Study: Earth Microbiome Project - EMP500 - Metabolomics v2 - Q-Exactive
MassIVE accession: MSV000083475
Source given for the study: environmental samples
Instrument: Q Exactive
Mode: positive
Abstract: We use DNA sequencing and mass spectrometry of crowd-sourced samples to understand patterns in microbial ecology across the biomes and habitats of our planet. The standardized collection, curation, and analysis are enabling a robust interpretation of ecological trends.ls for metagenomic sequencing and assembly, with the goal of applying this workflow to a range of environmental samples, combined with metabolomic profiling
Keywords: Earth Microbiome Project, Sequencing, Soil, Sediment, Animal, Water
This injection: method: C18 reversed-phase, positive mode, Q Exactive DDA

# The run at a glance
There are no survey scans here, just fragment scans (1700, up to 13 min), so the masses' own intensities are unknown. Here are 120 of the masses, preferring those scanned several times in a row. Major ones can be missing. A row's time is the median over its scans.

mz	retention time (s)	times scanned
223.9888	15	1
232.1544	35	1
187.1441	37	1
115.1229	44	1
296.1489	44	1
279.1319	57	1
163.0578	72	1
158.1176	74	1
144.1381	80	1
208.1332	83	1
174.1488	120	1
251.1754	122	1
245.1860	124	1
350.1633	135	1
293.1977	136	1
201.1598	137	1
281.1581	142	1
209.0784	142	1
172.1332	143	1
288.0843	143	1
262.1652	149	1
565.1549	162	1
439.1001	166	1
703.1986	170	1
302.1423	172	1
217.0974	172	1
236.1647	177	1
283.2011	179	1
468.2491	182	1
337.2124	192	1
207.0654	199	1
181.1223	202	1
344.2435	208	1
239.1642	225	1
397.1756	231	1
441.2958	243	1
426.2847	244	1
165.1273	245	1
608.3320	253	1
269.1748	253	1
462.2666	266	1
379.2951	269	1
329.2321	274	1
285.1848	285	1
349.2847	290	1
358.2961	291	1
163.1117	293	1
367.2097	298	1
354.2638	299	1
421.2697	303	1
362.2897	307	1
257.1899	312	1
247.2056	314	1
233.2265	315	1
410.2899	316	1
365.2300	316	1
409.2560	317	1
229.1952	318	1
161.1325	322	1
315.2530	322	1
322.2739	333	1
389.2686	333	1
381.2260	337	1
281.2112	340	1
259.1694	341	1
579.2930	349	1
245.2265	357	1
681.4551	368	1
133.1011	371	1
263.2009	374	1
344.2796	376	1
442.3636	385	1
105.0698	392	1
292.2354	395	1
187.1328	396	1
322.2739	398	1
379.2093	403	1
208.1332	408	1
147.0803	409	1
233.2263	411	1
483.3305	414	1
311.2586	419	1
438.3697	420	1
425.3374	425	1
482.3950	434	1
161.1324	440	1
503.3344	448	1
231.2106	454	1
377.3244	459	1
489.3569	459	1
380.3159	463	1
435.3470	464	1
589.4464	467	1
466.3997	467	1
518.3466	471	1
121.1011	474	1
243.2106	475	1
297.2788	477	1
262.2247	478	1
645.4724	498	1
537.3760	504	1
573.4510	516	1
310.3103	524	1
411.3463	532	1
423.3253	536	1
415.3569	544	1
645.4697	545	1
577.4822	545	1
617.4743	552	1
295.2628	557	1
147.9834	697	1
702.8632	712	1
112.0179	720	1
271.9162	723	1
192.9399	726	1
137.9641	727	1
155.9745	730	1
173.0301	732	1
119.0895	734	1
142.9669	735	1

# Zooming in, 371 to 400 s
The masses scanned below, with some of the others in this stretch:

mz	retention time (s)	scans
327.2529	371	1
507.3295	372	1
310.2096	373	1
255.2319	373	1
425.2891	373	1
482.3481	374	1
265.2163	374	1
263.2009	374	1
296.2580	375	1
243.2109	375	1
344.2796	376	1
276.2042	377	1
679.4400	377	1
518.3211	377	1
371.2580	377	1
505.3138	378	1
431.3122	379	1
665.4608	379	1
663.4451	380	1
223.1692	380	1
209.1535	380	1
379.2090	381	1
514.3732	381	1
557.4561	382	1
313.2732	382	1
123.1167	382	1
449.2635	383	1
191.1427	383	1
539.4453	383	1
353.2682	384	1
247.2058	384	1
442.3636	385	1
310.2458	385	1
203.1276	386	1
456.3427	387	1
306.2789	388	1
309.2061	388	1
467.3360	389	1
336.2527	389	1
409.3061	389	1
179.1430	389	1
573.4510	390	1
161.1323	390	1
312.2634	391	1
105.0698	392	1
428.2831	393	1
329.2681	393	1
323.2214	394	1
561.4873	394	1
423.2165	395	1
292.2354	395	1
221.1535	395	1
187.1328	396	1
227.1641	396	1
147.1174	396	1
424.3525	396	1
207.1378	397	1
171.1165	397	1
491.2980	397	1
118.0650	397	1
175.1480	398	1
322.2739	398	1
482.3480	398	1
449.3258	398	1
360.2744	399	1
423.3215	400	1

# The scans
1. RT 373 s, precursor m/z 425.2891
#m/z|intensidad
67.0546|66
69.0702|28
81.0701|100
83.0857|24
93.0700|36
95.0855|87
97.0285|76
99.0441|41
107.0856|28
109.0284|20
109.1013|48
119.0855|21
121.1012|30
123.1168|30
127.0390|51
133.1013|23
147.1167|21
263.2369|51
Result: The ion is C24H41O6+.
Peak assignments: 67.0546: C5H7+; 69.0702: C5H9+; 81.0701: C6H9+; 83.0857: C6H11+; 93.0700: C7H9+; 95.0855: C7H11+; 97.0285: C5H5O2+; 99.0441: C5H7O2+; 107.0856: C8H11+; 109.0284: C6H5O2+; 109.1013: C8H13+; 119.0855: C9H11+; 123.1168: C9H15+; 127.0390: C6H7O3+; 147.1167: C11H15+; 263.2369: C18H31O+ (C6H10O5 lost)

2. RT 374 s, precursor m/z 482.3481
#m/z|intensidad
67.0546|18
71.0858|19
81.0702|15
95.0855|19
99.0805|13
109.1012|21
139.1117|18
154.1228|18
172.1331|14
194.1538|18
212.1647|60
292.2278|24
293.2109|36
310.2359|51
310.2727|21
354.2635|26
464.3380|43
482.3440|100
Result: Precursor loses H2O to 464.3380. By mass alone: 172.1331 C9H18NO2+, 154.1228 C9H16NO+, 139.1117 C9H15O+, 109.1012 C8H13+, 99.0805 C6H11O+, 95.0855 C7H11+, 81.0702 C6H9+, 71.0858 C5H11+, 67.0546 C5H7+.

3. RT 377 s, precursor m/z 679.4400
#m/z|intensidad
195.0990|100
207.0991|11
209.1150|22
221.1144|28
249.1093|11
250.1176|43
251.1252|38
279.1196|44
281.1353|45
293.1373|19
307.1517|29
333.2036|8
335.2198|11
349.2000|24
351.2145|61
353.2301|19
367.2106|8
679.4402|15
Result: Ranked ion formulas (unconfirmed): C36H64NaO10+, score 0.14.

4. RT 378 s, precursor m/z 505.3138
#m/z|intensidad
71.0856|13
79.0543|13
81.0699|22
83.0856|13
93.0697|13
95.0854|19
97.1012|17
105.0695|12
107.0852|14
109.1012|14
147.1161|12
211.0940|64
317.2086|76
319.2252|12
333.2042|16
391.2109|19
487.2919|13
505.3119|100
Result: Ion C27H46NaO7+, likely [M+Na]+ of C27H46O7; structure open.
Peak assignments: 71.0856: C5H11+; 79.0543: C6H7+; 81.0699: C6H9+; 83.0856: C6H11+; 93.0697: C7H9+; 95.0854: C7H11+; 97.1012: C7H13+; 105.0695: C8H9+; 107.0852: C8H11+; 109.1012: C8H13+; 147.1161: C11H15+; 211.0940: C9H16NaO4+; 317.2086: C18H30NaO3+ (C9H16O4 lost); 319.2252: C18H32NaO3+ (C9H14O4 lost); 333.2042: C18H30NaO4+ (C9H16O3 lost); 505.3119: precursor

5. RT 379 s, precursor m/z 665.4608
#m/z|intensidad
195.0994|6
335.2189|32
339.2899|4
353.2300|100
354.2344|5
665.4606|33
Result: Ion C36H66NaO9+, likely [M+Na]+ of C36H66O9; structure open.
Peak assignments: 195.0994: C9H16NaO3+; 335.2189: C18H32NaO4+; 339.2899: C21H39O3+; 353.2300: C18H34NaO5+; 665.4606: precursor

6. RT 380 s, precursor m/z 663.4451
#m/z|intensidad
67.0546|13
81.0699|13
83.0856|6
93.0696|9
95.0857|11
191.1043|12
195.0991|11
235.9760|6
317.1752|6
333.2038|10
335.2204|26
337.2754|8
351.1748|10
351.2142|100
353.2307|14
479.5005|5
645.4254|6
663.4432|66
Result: Ion formula probably C36H64NaO9+. This scan alone may not settle the call.
Peak assignments: 67.0546: C5H7+; 81.0699: C6H9+; 83.0856: C6H11+; 93.0696: C7H9+; 95.0857: C7H11+; 191.1043: C10H16NaO2+; 195.0991: C9H16NaO3+; 317.1752: C19H25O4+; 333.2038: C18H30NaO4+; 351.2142: C18H32NaO5+; 353.2307: C18H34NaO5+; 663.4432: precursor

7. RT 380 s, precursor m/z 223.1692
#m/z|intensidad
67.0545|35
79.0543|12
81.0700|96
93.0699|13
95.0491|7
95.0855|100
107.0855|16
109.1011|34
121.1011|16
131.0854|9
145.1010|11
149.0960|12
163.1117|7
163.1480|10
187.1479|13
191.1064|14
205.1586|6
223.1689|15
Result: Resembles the [M+H-H2O]+ spectrum of FA 17:2;O (m/z 265.2162); the precursor differs by -C3H6. That gives C14H23O2+. The link is tentative.
Peak assignments: 67.0545: C5H7+ (C9H16O2 lost); 79.0543: C6H7+ (C8H16O2 lost); 81.0700: C6H9+ (C8H14O2 lost); 93.0699: C7H9+ (C7H14O2 lost); 95.0855: C7H11+ (C7H12O2 lost); 107.0855: C8H11+ (C6H12O2 lost); 109.1011: C8H13+ (C6H10O2 lost); 145.1010: C11H13+; 149.0960: C10H13O+ (C4H10O lost); 163.1117: C11H15O+ (C3H8O lost); 163.1480: C12H19+ (C2H4O2 lost); 187.1479: C14H19+ (2 H2O lost); 223.1689: precursor

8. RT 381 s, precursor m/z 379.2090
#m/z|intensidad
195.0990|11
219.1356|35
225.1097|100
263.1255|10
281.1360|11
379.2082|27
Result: Ion formula probably C19H32NaO6+. This ion alone may not settle the call.
Peak assignments: 195.0990: C9H16NaO3+ (C10H16O3 lost); 219.1356: C12H20NaO2+ (C7H12O4 lost); 225.1097: C10H18NaO4+ (C9H14O2 lost); 263.1255: C13H20NaO4+ (C6H12O2 lost); 281.1360: C13H22NaO5+ (C6H10O lost); 379.2082: precursor

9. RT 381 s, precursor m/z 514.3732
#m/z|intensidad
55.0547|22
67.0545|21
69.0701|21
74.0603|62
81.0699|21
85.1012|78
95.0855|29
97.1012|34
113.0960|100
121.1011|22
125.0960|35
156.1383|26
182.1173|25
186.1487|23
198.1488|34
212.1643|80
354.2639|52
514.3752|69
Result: Ion formula probably C28H52NO7+.
Peak assignments: 55.0547: C4H7+; 67.0545: C5H7+; 69.0701: C5H9+; 74.0603: C3H8NO+; 81.0699: C6H9+; 85.1012: C6H13+; 95.0855: C7H11+; 97.1012: C7H13+; 113.0960: C7H13O+; 125.0960: C8H13O+; 156.1383: C9H18NO+; 182.1173: C10H16NO2+; 186.1487: C10H20NO2+; 198.1488: C11H20NO2+; 212.1643: C12H22NO2+; 354.2639: C20H36NO4+ (C8H16O3 lost); 514.3752: precursor

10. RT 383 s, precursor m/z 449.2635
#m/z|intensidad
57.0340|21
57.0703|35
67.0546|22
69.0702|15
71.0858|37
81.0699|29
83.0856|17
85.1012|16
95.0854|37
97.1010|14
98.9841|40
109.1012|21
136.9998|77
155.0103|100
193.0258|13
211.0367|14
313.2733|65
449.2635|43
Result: By mass alone: 109.1012 C8H13+, 97.1010 C7H13+, 95.0854 C7H11+, 85.1012 C6H13+, 83.0856 C6H11+, 81.0699 C6H9+, 71.0858 C5H11+, 69.0702 C5H9+, 67.0546 C5H7+, 57.0703 C4H9+, 57.0340 C3H5O+. Ranked ion formulas (unconfirmed): C20H43NaO7P+, score 0.11.

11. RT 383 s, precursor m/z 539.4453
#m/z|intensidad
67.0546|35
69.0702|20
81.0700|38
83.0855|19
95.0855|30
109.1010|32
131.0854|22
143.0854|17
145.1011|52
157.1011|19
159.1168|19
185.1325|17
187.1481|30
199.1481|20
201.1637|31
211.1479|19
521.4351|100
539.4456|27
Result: Ion formula probably C36H59O3+.
Peak assignments: 67.0546: C5H7+; 69.0702: C5H9+; 81.0700: C6H9+; 83.0855: C6H11+; 95.0855: C7H11+; 109.1010: C8H13+; 131.0854: C10H11+; 143.0854: C11H11+; 145.1011: C11H13+; 157.1011: C12H13+; 159.1168: C12H15+; 185.1325: C14H17+; 187.1481: C14H19+; 199.1481: C15H19+; 201.1637: C15H21+; 211.1479: C16H19+; 521.4351: C36H57O2+ (H2O lost); 539.4456: precursor

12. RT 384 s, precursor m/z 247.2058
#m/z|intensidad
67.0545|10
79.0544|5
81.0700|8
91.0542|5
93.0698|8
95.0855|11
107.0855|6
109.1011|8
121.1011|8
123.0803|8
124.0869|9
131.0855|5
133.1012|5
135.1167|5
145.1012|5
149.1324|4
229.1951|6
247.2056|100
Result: The ion is C17H27O+.
Peak assignments: 67.0545: C5H7+ (C12H20O lost); 79.0544: C6H7+ (C11H20O lost); 81.0700: C6H9+ (C11H18O lost); 91.0542: C7H7+ (C10H20O lost); 93.0698: C7H9+ (C10H18O lost); 95.0855: C7H11+ (C10H16O lost); 107.0855: C8H11+ (C9H16O lost); 109.1011: C8H13+ (C9H14O lost); 123.0803: C8H11O+ (C9H16 lost); 131.0855: C10H11+ (C7H16O lost); 135.1167: C10H15+ (C7H12O lost); 145.1012: C11H13+ (C6H14O lost); 149.1324: C11H17+ (C6H10O lost); 229.1951: C17H25+ (H2O lost); 247.2056: precursor

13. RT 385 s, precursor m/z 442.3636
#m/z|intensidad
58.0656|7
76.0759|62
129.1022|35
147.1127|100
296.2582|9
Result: Ion C24H48N3O4+, likely [M+H]+ of C24H47N3O4; structure open. Class: Carboxylic acids and derivatives.
Peak assignments: 58.0656: C3H8N+; 76.0759: C3H10NO+; 129.1022: C6H13N2O+; 147.1127: C6H15N2O2+; 296.2582: C18H34NO2+ (C6H14N2O2 lost)

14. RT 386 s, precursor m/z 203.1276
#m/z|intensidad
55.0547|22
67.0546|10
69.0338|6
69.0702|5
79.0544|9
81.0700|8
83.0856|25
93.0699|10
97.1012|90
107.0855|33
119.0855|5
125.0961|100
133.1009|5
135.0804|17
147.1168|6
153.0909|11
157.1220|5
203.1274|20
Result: [M+H]+ of C10H18O4; a weak lead is COC(=O)CCCCCCCC(=O)O or something close to it.
Peak assignments: 55.0547: C4H7+ (C6H12O4 lost); 67.0546: C5H7+ (C5H12O4 lost); 69.0338: C4H5O+ (C6H14O3 lost); 69.0702: C5H9+ (C5H10O4 lost); 79.0544: C6H7+; 81.0700: C6H9+ (C4H10O4 lost); 83.0856: C6H11+ (C4H8O4 lost); 93.0699: C7H9+; 97.1012: C7H13+ (C3H6O4 lost); 107.0855: C8H11+; 119.0855: C9H11+; 125.0961: C8H13O+ (C2H6O3 lost); 135.0804: C9H11O+; 153.0909: C9H13O2+; 157.1220: C9H17O2+ (CH2O2 lost); 203.1274: precursor
Ranked candidates for C10H18O4 [M+H]+: COC(=O)CCCCCCCC(=O)O 0.39; Sebacic acid, O=C(O)CCCCCCCCC(=O)O 0.09; not listed 0.52

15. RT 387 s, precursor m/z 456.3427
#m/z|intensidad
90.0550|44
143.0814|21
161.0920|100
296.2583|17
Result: Formula C24H45N3O5 ([M+H]+), rings plus double bonds: 4. No structure assigned.
Peak assignments: 90.0550: C3H8NO2+; 143.0814: C6H11N2O2+; 161.0920: C6H13N2O3+; 296.2583: C18H34NO2+ (C6H12N2O3 lost)

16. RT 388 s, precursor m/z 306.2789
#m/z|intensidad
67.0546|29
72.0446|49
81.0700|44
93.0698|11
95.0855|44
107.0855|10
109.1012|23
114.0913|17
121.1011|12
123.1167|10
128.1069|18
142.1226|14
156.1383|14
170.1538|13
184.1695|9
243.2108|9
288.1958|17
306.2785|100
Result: Probably FA 18:3 amide of dimethylamine, C20H35NO, as [M+H]+.
Peak assignments: 67.0546: C5H7+; 72.0446: C3H6NO+; 81.0700: C6H9+; 93.0698: C7H9+; 95.0855: C7H11+; 107.0855: C8H11+ (C12H25NO lost); 109.1012: C8H13+ (C12H23NO lost); 114.0913: C6H12NO+ (C14H24 lost); 123.1167: C9H15+ (C11H21NO lost); 128.1069: C7H14NO+ (C13H22 lost); 142.1226: C8H16NO+ (C12H20 lost); 156.1383: C9H18NO+ (C11H18 lost); 170.1538: C10H20NO+ (C10H16 lost); 184.1695: C11H22NO+ (C9H14 lost); 243.2108: C18H27+; 306.2785: precursor

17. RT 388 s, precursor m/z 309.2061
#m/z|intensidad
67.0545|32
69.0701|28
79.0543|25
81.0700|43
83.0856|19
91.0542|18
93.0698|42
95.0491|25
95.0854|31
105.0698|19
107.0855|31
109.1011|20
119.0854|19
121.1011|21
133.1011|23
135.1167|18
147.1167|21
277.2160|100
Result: Level 3: related to FA 18:3;O, with +O -H2 (+13.9793 Da). Formula C18H28O4, [M+H]+. Reads as CH2 oxidized to a carbonyl. The formula is firmer than the structure.
Peak assignments: 67.0545: C5H7+; 69.0701: C5H9+; 79.0543: C6H7+; 81.0700: C6H9+; 83.0856: C6H11+; 91.0542: C7H7+; 93.0698: C7H9+; 95.0491: C6H7O+; 95.0854: C7H11+; 105.0698: C8H9+; 107.0855: C8H11+; 109.1011: C8H13+; 119.0854: C9H11+ (C9H18O4 lost); 135.1167: C10H15+ (C8H14O4 lost); 147.1167: C11H15+ (C7H14O4 lost)

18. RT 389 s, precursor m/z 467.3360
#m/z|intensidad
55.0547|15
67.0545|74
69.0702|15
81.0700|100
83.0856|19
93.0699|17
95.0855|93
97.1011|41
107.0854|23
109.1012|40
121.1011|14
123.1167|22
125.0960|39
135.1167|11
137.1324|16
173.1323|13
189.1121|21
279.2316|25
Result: The ion is C27H47O6+. Class: Fatty Acyls.
Peak assignments: 55.0547: C4H7+; 67.0545: C5H7+; 69.0702: C5H9+; 81.0700: C6H9+; 83.0856: C6H11+; 93.0699: C7H9+; 95.0855: C7H11+; 97.1011: C7H13+; 107.0854: C8H11+; 109.1012: C8H13+; 123.1167: C9H15+; 125.0960: C8H13O+; 135.1167: C10H15+; 137.1324: C10H17+; 173.1323: C13H17+; 189.1121: C9H17O4+; 279.2316: C18H31O2+ (C9H16O4 lost)

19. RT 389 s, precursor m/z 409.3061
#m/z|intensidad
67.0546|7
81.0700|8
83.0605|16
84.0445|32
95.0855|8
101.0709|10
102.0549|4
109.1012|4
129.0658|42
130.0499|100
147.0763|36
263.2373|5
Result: Ion C23H41N2O4+, likely [M+H]+ of C23H40N2O4; structure open. Class: Carboxylic acids and derivatives.
Peak assignments: 67.0546: C5H7+; 81.0700: C6H9+; 83.0605: C4H7N2+; 84.0445: C4H6NO+; 95.0855: C7H11+; 101.0709: C4H9N2O+; 102.0549: C4H8NO2+; 109.1012: C8H13+; 129.0658: C5H9N2O2+; 130.0499: C5H8NO3+; 147.0763: C5H11N2O3+; 263.2373: C18H31O+ (C5H10N2O3 lost)

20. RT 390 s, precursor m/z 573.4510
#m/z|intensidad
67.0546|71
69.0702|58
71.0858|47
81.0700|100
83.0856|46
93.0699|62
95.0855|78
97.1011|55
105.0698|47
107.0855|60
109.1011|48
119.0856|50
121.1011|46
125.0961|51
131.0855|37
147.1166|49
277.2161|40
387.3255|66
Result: Ion formula probably C36H61O5+. This ion alone may not settle the call.
Peak assignments: 67.0546: C5H7+; 69.0702: C5H9+; 71.0858: C5H11+; 81.0700: C6H9+; 83.0856: C6H11+; 93.0699: C7H9+; 95.0855: C7H11+; 97.1011: C7H13+; 105.0698: C8H9+; 107.0855: C8H11+; 109.1011: C8H13+; 119.0856: C9H11+; 125.0961: C8H13O+; 131.0855: C10H11+; 147.1166: C11H15+; 277.2161: C18H29O2+; 387.3255: C26H43O2+ (C10H18O3 lost)

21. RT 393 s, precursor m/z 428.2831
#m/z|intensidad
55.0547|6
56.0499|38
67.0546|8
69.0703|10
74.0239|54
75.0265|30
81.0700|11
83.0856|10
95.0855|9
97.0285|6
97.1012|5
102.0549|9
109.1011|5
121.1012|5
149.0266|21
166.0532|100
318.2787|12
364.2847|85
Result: Ion C23H42NO4S+, likely [M+H]+ of C23H41NO4S; structure open. Class: Carboxylic acids and derivatives.
Peak assignments: 55.0547: C4H7+; 56.0499: C3H6N+; 67.0546: C5H7+; 69.0703: C5H9+; 74.0239: C2H4NO2+; 75.0265: C3H7S+; 81.0700: C6H9+; 83.0856: C6H11+; 95.0855: C7H11+; 97.0285: C5H5O2+; 97.1012: C7H13+; 102.0549: C4H8NO2+; 109.1011: C8H13+; 149.0266: C5H9O3S+; 166.0532: C5H12NO3S+; 318.2787: C21H36NO+ (C2H6O3S lost); 364.2847: C22H38NO3+ (CH4OS lost)

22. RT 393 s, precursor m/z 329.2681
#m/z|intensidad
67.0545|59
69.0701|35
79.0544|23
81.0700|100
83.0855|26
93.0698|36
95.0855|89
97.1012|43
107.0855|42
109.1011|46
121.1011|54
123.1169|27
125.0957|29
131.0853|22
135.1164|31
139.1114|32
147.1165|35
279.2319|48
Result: Ion C19H37O4+, likely [M+H]+ of C19H36O4; structure open. Class: Fatty Acyls.
Peak assignments: 67.0545: C5H7+; 69.0701: C5H9+; 79.0544: C6H7+; 81.0700: C6H9+; 83.0855: C6H11+; 93.0698: C7H9+; 95.0855: C7H11+; 97.1012: C7H13+; 107.0855: C8H11+; 109.1011: C8H13+; 123.1169: C9H15+; 125.0957: C8H13O+; 131.0853: C10H11+; 135.1164: C10H15+; 139.1114: C9H15O+ (C10H22O3 lost); 147.1165: C11H15+; 279.2319: C18H31O2+

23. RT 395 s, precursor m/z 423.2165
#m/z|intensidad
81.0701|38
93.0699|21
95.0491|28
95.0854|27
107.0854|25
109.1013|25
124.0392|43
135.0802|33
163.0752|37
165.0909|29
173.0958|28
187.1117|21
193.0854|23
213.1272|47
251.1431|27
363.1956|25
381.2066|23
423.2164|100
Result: Ion formula probably C26H31O5+.
Peak assignments: 81.0701: C6H9+; 93.0699: C7H9+; 95.0491: C6H7O+; 95.0854: C7H11+; 107.0854: C8H11+; 109.1013: C8H13+; 135.0802: C9H11O+; 163.0752: C10H11O2+; 165.0909: C10H13O2+; 173.0958: C12H13O+; 187.1117: C13H15O+; 193.0854: C11H13O3+; 213.1272: C15H17O+; 251.1431: C18H19O+ (C8H12O4 lost); 363.1956: C24H27O3+ (C2H4O2 lost); 381.2066: C24H29O4+ (C2H2O lost); 423.2164: precursor

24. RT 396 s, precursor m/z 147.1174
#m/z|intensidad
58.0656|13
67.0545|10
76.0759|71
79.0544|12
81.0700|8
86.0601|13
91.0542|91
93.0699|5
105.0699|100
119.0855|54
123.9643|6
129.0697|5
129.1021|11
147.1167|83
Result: Precursor loses C2H4 to 119.0855, C3H6 to 105.0699, C4H8 to 91.0542, C5H8 to 79.0544. By mass alone: 119.0855 C9H11+, 105.0699 C8H9+, 91.0542 C7H7+, 81.0700 C6H9+, 79.0544 C6H7+, 67.0545 C5H7+. Often a marker: 91.0542 (benzyl or tropylium); isomers are possible.

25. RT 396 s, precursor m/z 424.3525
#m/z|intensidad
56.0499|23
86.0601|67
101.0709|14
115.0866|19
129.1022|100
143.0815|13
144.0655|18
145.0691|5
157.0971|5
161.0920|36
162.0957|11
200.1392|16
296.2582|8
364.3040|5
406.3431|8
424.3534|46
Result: Ranked ion formulas (unconfirmed): C24H46N3O3+, score 0.83. The first would be C24H45N3O3 as [M+H]+. Under C24H46N3O3+: fragments: 406.3431 C24H44N3O2+, 296.2582 C18H34NO2+, 200.1392 C9H18N3O2+, 161.0920 C6H13N2O3+, 157.0971 C7H13N2O2+, 144.0655 C6H10NO3+, 143.0815 C6H11N2O2+, 129.1022 C6H13N2O+, 115.0866 C5H11N2O+, 101.0709 C4H9N2O+, 86.0601 C4H8NO+, 56.0499 C3H6N+.

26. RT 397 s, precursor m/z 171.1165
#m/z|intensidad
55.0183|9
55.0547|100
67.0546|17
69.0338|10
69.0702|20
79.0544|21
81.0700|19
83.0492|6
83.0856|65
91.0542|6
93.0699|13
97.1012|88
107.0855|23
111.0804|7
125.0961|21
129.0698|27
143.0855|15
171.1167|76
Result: Ion formula probably C13H15+.
Peak assignments: 55.0547: C4H7+ (C9H8 lost); 67.0546: C5H7+ (C8H8 lost); 69.0702: C5H9+ (C8H6 lost); 79.0544: C6H7+ (C7H8 lost); 81.0700: C6H9+ (C7H6 lost); 83.0856: C6H11+ (C7H4 lost); 91.0542: C7H7+ (C6H8 lost); 93.0699: C7H9+ (C6H6 lost); 107.0855: C8H11+ (C5H4 lost); 129.0698: C10H9+ (C3H6 lost); 143.0855: C11H11+ (C2H4 lost); 171.1167: precursor

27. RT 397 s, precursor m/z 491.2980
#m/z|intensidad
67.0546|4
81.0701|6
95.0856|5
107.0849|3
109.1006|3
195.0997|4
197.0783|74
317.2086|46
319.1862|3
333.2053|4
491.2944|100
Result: By mass alone: 95.0856 C7H11+, 81.0701 C6H9+, 67.0546 C5H7+.

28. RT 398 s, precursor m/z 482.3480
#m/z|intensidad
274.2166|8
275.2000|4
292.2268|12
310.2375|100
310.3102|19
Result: Formula only (level 4): C27H47NO6, [M+H]+.
Peak assignments: 274.2166: C18H28NO+; 275.2000: C18H27O2+; 292.2268: C18H30NO2+ (C9H18O4 lost); 310.2375: C18H32NO3+ (C9H16O3 lost); 310.3102: C20H40NO+ (C7H8O5 lost)

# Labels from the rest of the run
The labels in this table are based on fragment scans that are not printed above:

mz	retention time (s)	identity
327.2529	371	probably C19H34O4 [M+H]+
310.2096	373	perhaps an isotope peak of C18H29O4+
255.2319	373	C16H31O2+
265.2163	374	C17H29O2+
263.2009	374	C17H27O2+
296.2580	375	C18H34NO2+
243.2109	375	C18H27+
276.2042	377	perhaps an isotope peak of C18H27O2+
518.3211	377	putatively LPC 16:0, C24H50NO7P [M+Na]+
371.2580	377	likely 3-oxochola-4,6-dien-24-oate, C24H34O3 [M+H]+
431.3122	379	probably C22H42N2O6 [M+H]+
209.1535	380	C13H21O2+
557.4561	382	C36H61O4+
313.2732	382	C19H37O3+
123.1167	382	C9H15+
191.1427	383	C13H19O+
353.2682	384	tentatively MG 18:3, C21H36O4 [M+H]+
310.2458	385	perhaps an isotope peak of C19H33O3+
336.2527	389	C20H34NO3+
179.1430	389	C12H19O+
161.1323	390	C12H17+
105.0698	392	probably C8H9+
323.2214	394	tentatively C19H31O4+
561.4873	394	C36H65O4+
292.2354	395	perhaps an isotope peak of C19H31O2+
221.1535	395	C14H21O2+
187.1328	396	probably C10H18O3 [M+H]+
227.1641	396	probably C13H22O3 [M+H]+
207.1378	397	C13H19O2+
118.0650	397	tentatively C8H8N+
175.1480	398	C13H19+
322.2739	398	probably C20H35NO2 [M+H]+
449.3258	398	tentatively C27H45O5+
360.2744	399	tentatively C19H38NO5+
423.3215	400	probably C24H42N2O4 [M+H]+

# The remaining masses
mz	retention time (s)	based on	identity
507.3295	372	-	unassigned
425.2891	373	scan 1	C24H41O6+
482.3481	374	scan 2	unassigned
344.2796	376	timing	probably [M+NH4]+ of the molecule that gives 327.2529 (C19H34O4)
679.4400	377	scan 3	unassigned
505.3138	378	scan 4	probably C27H46O7 [M+Na]+
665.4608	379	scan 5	probably C36H66O9 [M+Na]+
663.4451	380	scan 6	tentatively C36H64NaO9+
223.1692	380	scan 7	C14H23O2+
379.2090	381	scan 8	tentatively C19H32NaO6+
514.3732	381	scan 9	tentatively C28H52NO7+
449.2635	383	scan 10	unassigned
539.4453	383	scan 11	tentatively C36H59O3+
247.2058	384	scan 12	C17H27O+
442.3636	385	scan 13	probably C24H47N3O4 [M+H]+
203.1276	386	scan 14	tentatively COC(=O)CCCCCCCC(=O)O or an isomer, C10H18O4 [M+H]+
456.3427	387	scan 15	probably C24H45N3O5 [M+H]+
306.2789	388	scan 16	likely FA 18:3 amide of dimethylamine, C20H35NO [M+H]+
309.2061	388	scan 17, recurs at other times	probably C18H28O4 [M+H]+ (perhaps background, or a peak's tail)
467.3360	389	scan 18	C27H47O6+
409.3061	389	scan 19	probably C23H40N2O4 [M+H]+
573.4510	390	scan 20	tentatively C36H61O5+
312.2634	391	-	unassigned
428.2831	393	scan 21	probably C23H41NO4S [M+H]+
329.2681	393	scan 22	probably C19H36O4 [M+H]+
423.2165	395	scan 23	tentatively C26H31O5+
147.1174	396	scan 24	unassigned
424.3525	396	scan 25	unassigned
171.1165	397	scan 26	tentatively C13H15+
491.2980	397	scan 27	unassigned
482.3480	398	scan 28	probably C27H47NO6 [M+H]+

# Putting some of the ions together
- At 371 s, 2 masses probably come from one molecule, C19H34O4: 327.2529 [M+H]+ and 344.2796 [M+NH4]+.